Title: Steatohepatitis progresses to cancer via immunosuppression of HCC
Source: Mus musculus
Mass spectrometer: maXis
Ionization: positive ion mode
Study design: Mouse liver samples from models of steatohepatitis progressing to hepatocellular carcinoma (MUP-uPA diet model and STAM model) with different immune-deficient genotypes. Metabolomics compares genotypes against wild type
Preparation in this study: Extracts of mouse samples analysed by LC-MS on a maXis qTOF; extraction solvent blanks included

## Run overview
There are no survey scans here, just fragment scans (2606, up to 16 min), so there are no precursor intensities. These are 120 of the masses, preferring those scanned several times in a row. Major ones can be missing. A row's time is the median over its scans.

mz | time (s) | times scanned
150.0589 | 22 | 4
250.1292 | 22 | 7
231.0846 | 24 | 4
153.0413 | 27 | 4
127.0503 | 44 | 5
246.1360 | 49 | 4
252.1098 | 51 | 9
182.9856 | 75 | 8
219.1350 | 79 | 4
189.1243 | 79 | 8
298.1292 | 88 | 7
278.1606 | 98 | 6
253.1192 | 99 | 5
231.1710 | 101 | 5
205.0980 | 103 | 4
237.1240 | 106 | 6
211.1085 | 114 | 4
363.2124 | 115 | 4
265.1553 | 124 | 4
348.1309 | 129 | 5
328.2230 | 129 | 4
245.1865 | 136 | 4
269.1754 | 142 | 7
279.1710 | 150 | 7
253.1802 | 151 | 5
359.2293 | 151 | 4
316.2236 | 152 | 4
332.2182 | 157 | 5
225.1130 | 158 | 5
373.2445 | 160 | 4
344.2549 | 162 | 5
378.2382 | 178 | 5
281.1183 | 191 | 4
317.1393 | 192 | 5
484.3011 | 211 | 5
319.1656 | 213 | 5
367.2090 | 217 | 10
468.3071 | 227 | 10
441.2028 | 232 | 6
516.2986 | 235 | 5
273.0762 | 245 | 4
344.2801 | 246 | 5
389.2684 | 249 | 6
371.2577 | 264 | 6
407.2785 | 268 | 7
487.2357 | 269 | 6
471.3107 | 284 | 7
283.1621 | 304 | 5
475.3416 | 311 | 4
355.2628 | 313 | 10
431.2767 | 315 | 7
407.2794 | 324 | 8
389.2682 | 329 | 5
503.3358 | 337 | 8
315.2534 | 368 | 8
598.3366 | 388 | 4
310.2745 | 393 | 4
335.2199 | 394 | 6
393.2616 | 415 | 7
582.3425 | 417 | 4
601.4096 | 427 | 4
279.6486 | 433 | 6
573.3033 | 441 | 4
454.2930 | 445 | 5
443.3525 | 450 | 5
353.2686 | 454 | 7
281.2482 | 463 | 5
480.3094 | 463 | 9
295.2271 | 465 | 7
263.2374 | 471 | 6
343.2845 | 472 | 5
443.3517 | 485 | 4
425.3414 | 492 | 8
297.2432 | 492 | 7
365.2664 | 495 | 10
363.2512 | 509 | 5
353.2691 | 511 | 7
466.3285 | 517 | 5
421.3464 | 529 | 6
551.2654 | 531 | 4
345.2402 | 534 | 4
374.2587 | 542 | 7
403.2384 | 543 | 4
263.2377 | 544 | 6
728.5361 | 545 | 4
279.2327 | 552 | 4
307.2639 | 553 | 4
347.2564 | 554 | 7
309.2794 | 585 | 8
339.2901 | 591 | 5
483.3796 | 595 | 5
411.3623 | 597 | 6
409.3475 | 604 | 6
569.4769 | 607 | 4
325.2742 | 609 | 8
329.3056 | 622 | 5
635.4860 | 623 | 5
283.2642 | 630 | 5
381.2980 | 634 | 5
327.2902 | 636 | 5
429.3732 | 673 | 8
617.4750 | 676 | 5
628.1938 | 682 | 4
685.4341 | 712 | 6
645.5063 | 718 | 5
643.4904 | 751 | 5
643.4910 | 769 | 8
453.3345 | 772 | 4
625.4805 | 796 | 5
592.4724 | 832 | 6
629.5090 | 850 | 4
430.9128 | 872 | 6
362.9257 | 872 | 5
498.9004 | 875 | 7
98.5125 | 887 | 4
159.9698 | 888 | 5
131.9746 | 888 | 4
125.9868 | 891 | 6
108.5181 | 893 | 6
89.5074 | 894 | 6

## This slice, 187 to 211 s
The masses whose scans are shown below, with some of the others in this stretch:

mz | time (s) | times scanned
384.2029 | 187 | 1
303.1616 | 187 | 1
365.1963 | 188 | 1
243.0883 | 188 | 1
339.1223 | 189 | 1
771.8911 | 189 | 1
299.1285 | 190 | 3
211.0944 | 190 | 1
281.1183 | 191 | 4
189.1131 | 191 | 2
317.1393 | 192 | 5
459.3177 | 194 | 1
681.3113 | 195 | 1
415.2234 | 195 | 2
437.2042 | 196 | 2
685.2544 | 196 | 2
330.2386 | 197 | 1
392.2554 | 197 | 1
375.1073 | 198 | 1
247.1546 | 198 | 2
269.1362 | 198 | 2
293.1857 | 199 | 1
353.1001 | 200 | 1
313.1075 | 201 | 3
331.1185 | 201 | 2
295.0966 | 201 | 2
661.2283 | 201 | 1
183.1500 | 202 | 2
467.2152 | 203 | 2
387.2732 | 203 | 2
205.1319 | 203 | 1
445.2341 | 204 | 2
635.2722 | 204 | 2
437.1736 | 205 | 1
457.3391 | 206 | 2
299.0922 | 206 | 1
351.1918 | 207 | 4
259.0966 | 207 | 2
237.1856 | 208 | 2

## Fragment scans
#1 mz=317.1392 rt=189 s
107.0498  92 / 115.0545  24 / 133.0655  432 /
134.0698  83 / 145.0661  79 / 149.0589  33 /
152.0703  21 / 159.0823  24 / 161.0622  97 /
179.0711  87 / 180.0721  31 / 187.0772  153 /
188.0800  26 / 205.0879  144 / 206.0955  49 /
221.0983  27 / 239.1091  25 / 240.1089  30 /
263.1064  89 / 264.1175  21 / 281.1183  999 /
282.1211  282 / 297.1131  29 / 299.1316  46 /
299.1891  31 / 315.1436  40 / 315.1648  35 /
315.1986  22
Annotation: Peaks explained: 281.1183 C18H17O3+, 263.1064 C18H15O2+, 205.0879 C12H13O3+, 187.0772 C12H11O2+, 133.0655 C9H9O+, 107.0498 C7H7O+. Ion C18H21O5+, likely [M+H]+ of C18H20O5; structure open.

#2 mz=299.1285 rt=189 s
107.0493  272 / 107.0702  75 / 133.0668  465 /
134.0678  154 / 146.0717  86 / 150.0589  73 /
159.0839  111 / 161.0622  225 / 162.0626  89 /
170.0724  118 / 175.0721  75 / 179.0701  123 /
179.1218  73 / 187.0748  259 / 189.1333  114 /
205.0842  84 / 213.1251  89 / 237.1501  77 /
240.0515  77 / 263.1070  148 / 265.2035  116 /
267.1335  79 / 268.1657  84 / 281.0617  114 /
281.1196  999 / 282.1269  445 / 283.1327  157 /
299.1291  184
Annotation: Appears at about the same time as scan 1, and the two masses fit one molecule, C18H20O5, as [M+H]+ there and [M+H-H2O]+ here. So this ion is probably C18H19O4+.
Candidates for C18H18O4 [M+H]+, with the chance of each:
- Enterolactone, O=C1OCC(Cc2cccc(O)c2)C1Cc1cccc(O)c1 (25%)
- none of these (75%)

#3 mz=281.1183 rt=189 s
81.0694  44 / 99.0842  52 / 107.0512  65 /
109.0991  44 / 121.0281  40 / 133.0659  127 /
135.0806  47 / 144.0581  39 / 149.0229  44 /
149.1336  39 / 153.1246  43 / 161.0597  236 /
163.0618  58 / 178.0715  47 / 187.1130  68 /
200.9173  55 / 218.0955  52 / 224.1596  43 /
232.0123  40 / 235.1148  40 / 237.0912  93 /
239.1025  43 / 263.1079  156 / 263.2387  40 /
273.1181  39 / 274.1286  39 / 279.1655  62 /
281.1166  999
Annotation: Mass differences fit H2O to 263.1079, CH2O2 to 235.1148.

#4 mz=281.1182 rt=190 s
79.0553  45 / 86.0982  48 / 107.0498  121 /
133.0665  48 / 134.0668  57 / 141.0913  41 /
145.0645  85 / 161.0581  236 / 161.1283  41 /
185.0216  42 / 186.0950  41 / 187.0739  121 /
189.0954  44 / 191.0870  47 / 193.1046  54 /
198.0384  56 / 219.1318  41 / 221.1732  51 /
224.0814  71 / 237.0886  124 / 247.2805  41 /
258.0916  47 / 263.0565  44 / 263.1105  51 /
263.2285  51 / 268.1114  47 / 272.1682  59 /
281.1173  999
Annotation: By mass alone: 79.0553 C6H7+.

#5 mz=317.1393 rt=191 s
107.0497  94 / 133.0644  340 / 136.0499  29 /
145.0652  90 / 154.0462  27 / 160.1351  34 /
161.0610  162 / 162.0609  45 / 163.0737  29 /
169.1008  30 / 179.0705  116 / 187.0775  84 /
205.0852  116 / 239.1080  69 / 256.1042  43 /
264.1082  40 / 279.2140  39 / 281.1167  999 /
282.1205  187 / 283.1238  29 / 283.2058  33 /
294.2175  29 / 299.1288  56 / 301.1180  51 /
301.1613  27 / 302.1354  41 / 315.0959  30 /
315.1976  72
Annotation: Fragment formulas: 281.1167 C18H17O3+, 205.0852 C12H13O3+, 179.0705 C10H11O3+, 161.0610 C10H9O2+, 133.0644 C9H9O+, 107.0497 C7H7O+. Ion C18H21O5+, likely [M+H]+ of C18H20O5; structure open.

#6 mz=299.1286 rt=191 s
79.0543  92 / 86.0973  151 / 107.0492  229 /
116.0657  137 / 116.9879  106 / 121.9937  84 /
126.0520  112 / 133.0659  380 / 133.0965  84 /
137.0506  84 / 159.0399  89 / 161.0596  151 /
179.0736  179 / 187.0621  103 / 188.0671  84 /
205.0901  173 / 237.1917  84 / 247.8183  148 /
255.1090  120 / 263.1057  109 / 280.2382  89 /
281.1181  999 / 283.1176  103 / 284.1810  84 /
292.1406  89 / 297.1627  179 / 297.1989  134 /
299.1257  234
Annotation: Elutes with scan 1, and the two masses fit one molecule, C18H20O5, as [M+H]+ there and [M+H-H2O]+ here. From this scan alone: Mass differences fit H2O to 281.1181. By mass alone: 133.0965 C5H13N2O2+, 86.0973 C5H12N+, 79.0543 C6H7+. Possible markers: 86.0973 (leucine or isoleucine immonium).

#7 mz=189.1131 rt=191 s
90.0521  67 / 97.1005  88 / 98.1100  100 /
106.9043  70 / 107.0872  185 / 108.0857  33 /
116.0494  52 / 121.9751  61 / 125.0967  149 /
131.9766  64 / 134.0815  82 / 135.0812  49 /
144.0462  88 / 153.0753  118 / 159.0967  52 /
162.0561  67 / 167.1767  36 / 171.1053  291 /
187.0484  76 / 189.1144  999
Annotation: Mass differences fit 3 H2O to 135.0812, CH2O2 + H2O to 125.0967. Assigned ions: 125.0967 C8H13O+, 107.0872 C8H11+. Ion C9H17O4+, likely [M+H]+ of C9H16O4; structure open.

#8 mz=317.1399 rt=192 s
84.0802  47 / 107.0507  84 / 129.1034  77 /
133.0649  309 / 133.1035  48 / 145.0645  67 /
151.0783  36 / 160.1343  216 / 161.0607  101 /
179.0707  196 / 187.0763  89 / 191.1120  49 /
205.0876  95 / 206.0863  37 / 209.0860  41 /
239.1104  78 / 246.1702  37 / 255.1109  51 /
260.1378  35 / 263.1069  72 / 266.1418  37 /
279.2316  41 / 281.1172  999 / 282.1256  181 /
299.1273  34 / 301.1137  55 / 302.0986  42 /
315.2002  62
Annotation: Peaks explained: 281.1172 C18H17O3+, 133.0649 C9H9O+. Ion C18H21O5+, likely [M+H]+ of C18H20O5; structure open.

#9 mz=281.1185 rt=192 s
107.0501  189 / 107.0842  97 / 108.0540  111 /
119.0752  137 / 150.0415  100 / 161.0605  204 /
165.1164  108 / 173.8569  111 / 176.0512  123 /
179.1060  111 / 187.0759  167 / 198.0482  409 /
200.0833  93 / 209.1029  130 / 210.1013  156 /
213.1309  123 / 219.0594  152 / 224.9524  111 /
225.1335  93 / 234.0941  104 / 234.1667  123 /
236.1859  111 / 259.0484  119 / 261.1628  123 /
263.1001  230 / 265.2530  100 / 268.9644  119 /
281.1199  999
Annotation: Ion formula probably C18H17O3+. A better scan would help confirm this.

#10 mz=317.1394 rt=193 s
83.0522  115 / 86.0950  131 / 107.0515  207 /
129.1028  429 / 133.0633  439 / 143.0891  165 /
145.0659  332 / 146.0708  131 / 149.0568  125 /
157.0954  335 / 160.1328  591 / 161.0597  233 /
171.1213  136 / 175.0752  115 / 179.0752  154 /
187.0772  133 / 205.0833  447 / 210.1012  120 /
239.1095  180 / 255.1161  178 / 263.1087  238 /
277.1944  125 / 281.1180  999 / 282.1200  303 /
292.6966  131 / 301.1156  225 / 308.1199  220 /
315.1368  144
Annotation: Mass differences fit 2 H2O to 281.1180, 3 H2O to 263.1087.

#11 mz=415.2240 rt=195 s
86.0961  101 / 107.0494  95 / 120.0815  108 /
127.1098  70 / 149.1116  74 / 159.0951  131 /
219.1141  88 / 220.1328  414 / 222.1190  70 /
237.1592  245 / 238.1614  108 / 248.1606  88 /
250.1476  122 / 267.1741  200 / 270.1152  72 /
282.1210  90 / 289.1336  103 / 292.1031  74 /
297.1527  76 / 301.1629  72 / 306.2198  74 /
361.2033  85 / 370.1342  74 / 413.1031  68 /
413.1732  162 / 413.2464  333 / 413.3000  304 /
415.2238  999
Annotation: Ion C23H31N2O5+, likely [M+H]+ of C23H30N2O5; structure open. Likely class: Phenols. A better scan would help confirm this.
Candidates for C23H30N2O5 [M+H]+, with the chance of each:
- COc1cc(CCC(=O)NCCCCNC(=O)CCc2ccc(O)cc2)ccc1O (in silico) (15%)
- none of these (85%)

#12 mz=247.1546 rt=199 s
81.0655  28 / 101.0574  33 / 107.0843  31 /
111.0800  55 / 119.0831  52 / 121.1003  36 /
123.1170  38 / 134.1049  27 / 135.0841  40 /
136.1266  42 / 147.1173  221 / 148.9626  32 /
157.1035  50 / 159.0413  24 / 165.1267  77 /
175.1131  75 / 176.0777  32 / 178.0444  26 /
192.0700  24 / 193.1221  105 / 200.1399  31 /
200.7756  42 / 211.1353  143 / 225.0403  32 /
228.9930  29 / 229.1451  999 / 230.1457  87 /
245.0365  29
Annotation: Fragments: 229.1451 C12H21O4+, 147.1173 C11H15+. Ion C12H23O5+, likely [M+H]+ of C12H22O5; structure open.

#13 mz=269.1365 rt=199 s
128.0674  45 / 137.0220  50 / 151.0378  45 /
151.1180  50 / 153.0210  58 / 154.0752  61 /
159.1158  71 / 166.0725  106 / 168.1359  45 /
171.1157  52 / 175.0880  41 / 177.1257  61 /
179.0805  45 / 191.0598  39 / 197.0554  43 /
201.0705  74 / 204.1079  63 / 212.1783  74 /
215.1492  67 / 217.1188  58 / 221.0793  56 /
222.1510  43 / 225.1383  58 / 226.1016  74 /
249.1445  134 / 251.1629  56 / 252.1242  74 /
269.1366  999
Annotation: Comes out with scan 12, and the two masses fit one molecule, C12H22O5, as [M+H]+ there and [M+Na]+ here. The ion is then C12H22NaO5+.

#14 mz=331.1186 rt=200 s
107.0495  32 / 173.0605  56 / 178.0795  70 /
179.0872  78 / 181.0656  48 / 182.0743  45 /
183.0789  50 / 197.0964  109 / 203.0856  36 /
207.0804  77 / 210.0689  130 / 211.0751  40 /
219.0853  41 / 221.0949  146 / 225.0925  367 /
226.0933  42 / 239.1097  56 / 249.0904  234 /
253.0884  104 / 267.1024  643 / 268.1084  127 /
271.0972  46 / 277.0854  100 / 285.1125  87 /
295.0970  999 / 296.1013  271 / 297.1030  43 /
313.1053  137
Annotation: Peaks explained: 295.0970 C18H15O4+, 267.1024 C17H15O3+. Composition C18H19O6+; not identified further.

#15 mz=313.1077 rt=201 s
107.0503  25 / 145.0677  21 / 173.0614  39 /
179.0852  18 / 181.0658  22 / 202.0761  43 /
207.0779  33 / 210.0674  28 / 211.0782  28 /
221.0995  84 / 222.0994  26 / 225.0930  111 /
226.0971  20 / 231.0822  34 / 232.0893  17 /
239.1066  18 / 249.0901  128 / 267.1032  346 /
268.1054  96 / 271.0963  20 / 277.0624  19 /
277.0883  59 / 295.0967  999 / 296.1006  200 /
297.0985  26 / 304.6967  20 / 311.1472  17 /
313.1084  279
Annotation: Assigned ions: 295.0967 C18H15O4+, 267.1032 C17H15O3+, 249.0901 C17H13O2+. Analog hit: Hydrangenol | O=C1OC(c2ccc(O)cc2)Cc2cccc(O)c21 | [M+H]+ | delta +56.0262 | +C3H4O. Formula C18H16O5, [M+H]+. The link is tentative.

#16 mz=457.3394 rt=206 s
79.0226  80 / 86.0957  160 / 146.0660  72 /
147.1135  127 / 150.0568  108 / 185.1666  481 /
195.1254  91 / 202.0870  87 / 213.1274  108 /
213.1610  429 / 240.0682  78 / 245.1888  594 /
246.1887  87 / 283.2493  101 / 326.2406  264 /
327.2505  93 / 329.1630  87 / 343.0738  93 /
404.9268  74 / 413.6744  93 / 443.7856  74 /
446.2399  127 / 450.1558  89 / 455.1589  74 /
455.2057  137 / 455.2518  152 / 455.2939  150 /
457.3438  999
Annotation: Ion formula probably C23H45N4O5+. A better scan would help confirm this.

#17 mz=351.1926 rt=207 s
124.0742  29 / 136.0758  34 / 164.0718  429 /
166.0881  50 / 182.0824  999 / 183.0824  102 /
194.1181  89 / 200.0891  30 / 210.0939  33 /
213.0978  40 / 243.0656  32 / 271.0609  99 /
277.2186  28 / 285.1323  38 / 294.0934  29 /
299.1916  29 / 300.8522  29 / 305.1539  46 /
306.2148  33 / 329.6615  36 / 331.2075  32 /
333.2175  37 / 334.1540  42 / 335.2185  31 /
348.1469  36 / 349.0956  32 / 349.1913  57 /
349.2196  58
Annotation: Ion C18H27N2O5+, likely [M+H]+ of C18H26N2O5; structure open. A better scan would help confirm this.

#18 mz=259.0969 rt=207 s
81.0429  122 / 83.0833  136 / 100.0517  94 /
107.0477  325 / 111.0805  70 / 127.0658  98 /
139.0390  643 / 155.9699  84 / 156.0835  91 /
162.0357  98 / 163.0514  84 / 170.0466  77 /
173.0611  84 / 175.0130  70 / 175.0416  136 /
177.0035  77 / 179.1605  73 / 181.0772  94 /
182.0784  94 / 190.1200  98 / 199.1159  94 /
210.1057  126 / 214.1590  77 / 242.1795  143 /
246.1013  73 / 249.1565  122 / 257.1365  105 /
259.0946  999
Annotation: Assigned product ions: 173.0611 C11H9O2+, 139.0390 C7H7O3+. Composition C15H15O4+; not identified further.

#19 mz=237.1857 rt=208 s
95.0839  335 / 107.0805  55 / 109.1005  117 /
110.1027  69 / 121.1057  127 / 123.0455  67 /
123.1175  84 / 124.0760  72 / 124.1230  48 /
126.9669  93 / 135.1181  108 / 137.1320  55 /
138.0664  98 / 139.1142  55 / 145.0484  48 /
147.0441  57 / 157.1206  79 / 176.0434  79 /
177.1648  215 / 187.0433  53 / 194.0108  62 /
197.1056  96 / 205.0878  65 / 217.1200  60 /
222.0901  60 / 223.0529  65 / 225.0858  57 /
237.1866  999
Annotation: Mass differences fit C2H4O2 to 177.1648. Assigned product ions: 177.1648 C13H21+, 109.1005 C8H13+. Ion formula probably C15H25O2+.

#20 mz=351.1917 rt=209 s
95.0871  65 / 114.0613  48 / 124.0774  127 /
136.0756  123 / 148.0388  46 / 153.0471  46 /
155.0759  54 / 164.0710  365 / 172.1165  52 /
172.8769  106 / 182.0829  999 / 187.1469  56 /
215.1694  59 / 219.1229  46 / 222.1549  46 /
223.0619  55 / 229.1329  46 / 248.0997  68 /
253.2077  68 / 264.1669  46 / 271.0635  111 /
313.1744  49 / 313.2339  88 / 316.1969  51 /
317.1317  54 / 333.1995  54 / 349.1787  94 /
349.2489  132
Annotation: Ion C18H27N2O5+, likely [M+H]+ of C18H26N2O5; structure open. A better scan would help confirm this.

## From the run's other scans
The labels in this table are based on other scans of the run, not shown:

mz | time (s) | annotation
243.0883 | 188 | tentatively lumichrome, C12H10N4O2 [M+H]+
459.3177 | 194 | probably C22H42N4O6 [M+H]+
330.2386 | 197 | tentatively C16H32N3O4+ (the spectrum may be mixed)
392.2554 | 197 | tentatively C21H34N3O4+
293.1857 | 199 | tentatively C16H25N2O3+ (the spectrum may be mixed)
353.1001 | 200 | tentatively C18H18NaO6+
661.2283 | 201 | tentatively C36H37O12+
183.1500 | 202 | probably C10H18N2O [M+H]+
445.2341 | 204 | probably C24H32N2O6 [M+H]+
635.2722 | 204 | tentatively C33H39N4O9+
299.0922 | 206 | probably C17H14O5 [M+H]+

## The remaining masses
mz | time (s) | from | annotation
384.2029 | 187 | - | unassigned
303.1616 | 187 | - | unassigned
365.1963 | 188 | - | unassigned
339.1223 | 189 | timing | probably [M+Na]+ of the molecule that gives 317.1393 (C18H20O5)
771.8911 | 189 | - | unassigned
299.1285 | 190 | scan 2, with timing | probably [M+H-H2O]+ of the molecule that gives 317.1393 (C18H20O5)
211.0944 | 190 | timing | probably [M+Na]+ of the molecule that gives 189.1131 (C9H16O4)
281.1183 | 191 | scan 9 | tentatively C18H17O3+
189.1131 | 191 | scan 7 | probably C9H16O4 [M+H]+
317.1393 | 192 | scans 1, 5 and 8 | probably C18H20O5 [M+H]+
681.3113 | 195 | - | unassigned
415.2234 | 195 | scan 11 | probably C23H30N2O5 [M+H]+
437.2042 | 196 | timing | probably [M+Na]+ of the molecule that gives 415.2234 (C23H30N2O5)
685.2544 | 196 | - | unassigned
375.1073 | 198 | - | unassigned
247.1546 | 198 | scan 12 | probably C12H22O5 [M+H]+
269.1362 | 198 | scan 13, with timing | probably [M+Na]+ of the molecule that gives 247.1546 (C12H22O5)
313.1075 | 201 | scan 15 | probably C18H16O5 [M+H]+
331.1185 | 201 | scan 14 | C18H19O6+
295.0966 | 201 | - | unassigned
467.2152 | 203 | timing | probably [M+Na]+ of the molecule that gives 445.2341 (C24H32N2O6)
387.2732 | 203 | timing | probably [2M+Na]+ of the molecule that gives 183.1500 (C10H18N2O)
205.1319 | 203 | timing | probably [M+Na]+ of the molecule that gives 183.1500 (C10H18N2O)
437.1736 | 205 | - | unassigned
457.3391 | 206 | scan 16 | tentatively C23H45N4O5+
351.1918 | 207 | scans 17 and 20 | probably C18H26N2O5 [M+H]+
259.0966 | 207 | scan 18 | probably C15H15O4+
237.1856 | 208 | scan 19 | tentatively C15H25O2+

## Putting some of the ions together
- At 191 s, 2 masses probably come from one molecule, C9H16O4: 189.1131 [M+H]+ and 211.0944 [M+Na]+.
- At 192 s, 3 masses probably come from one molecule, C18H20O5: 317.1393 [M+H]+, 339.1223 [M+Na]+ and 299.1285 [M+H-H2O]+.
- At 195 s, 2 masses probably come from one molecule, C23H30N2O5: 415.2234 [M+H]+ and 437.2042 [M+Na]+.
- At 198 s, 2 masses probably come from one molecule, C12H22O5: 247.1546 [M+H]+ and 269.1362 [M+Na]+.
- At 202 s, 3 masses probably come from one molecule, C10H18N2O: 183.1500 [M+H]+, 205.1319 [M+Na]+ and 387.2732 [2M+Na]+.
- At 204 s, 2 masses probably come from one molecule, C24H32N2O6: 445.2341 [M+H]+ and 467.2152 [M+Na]+.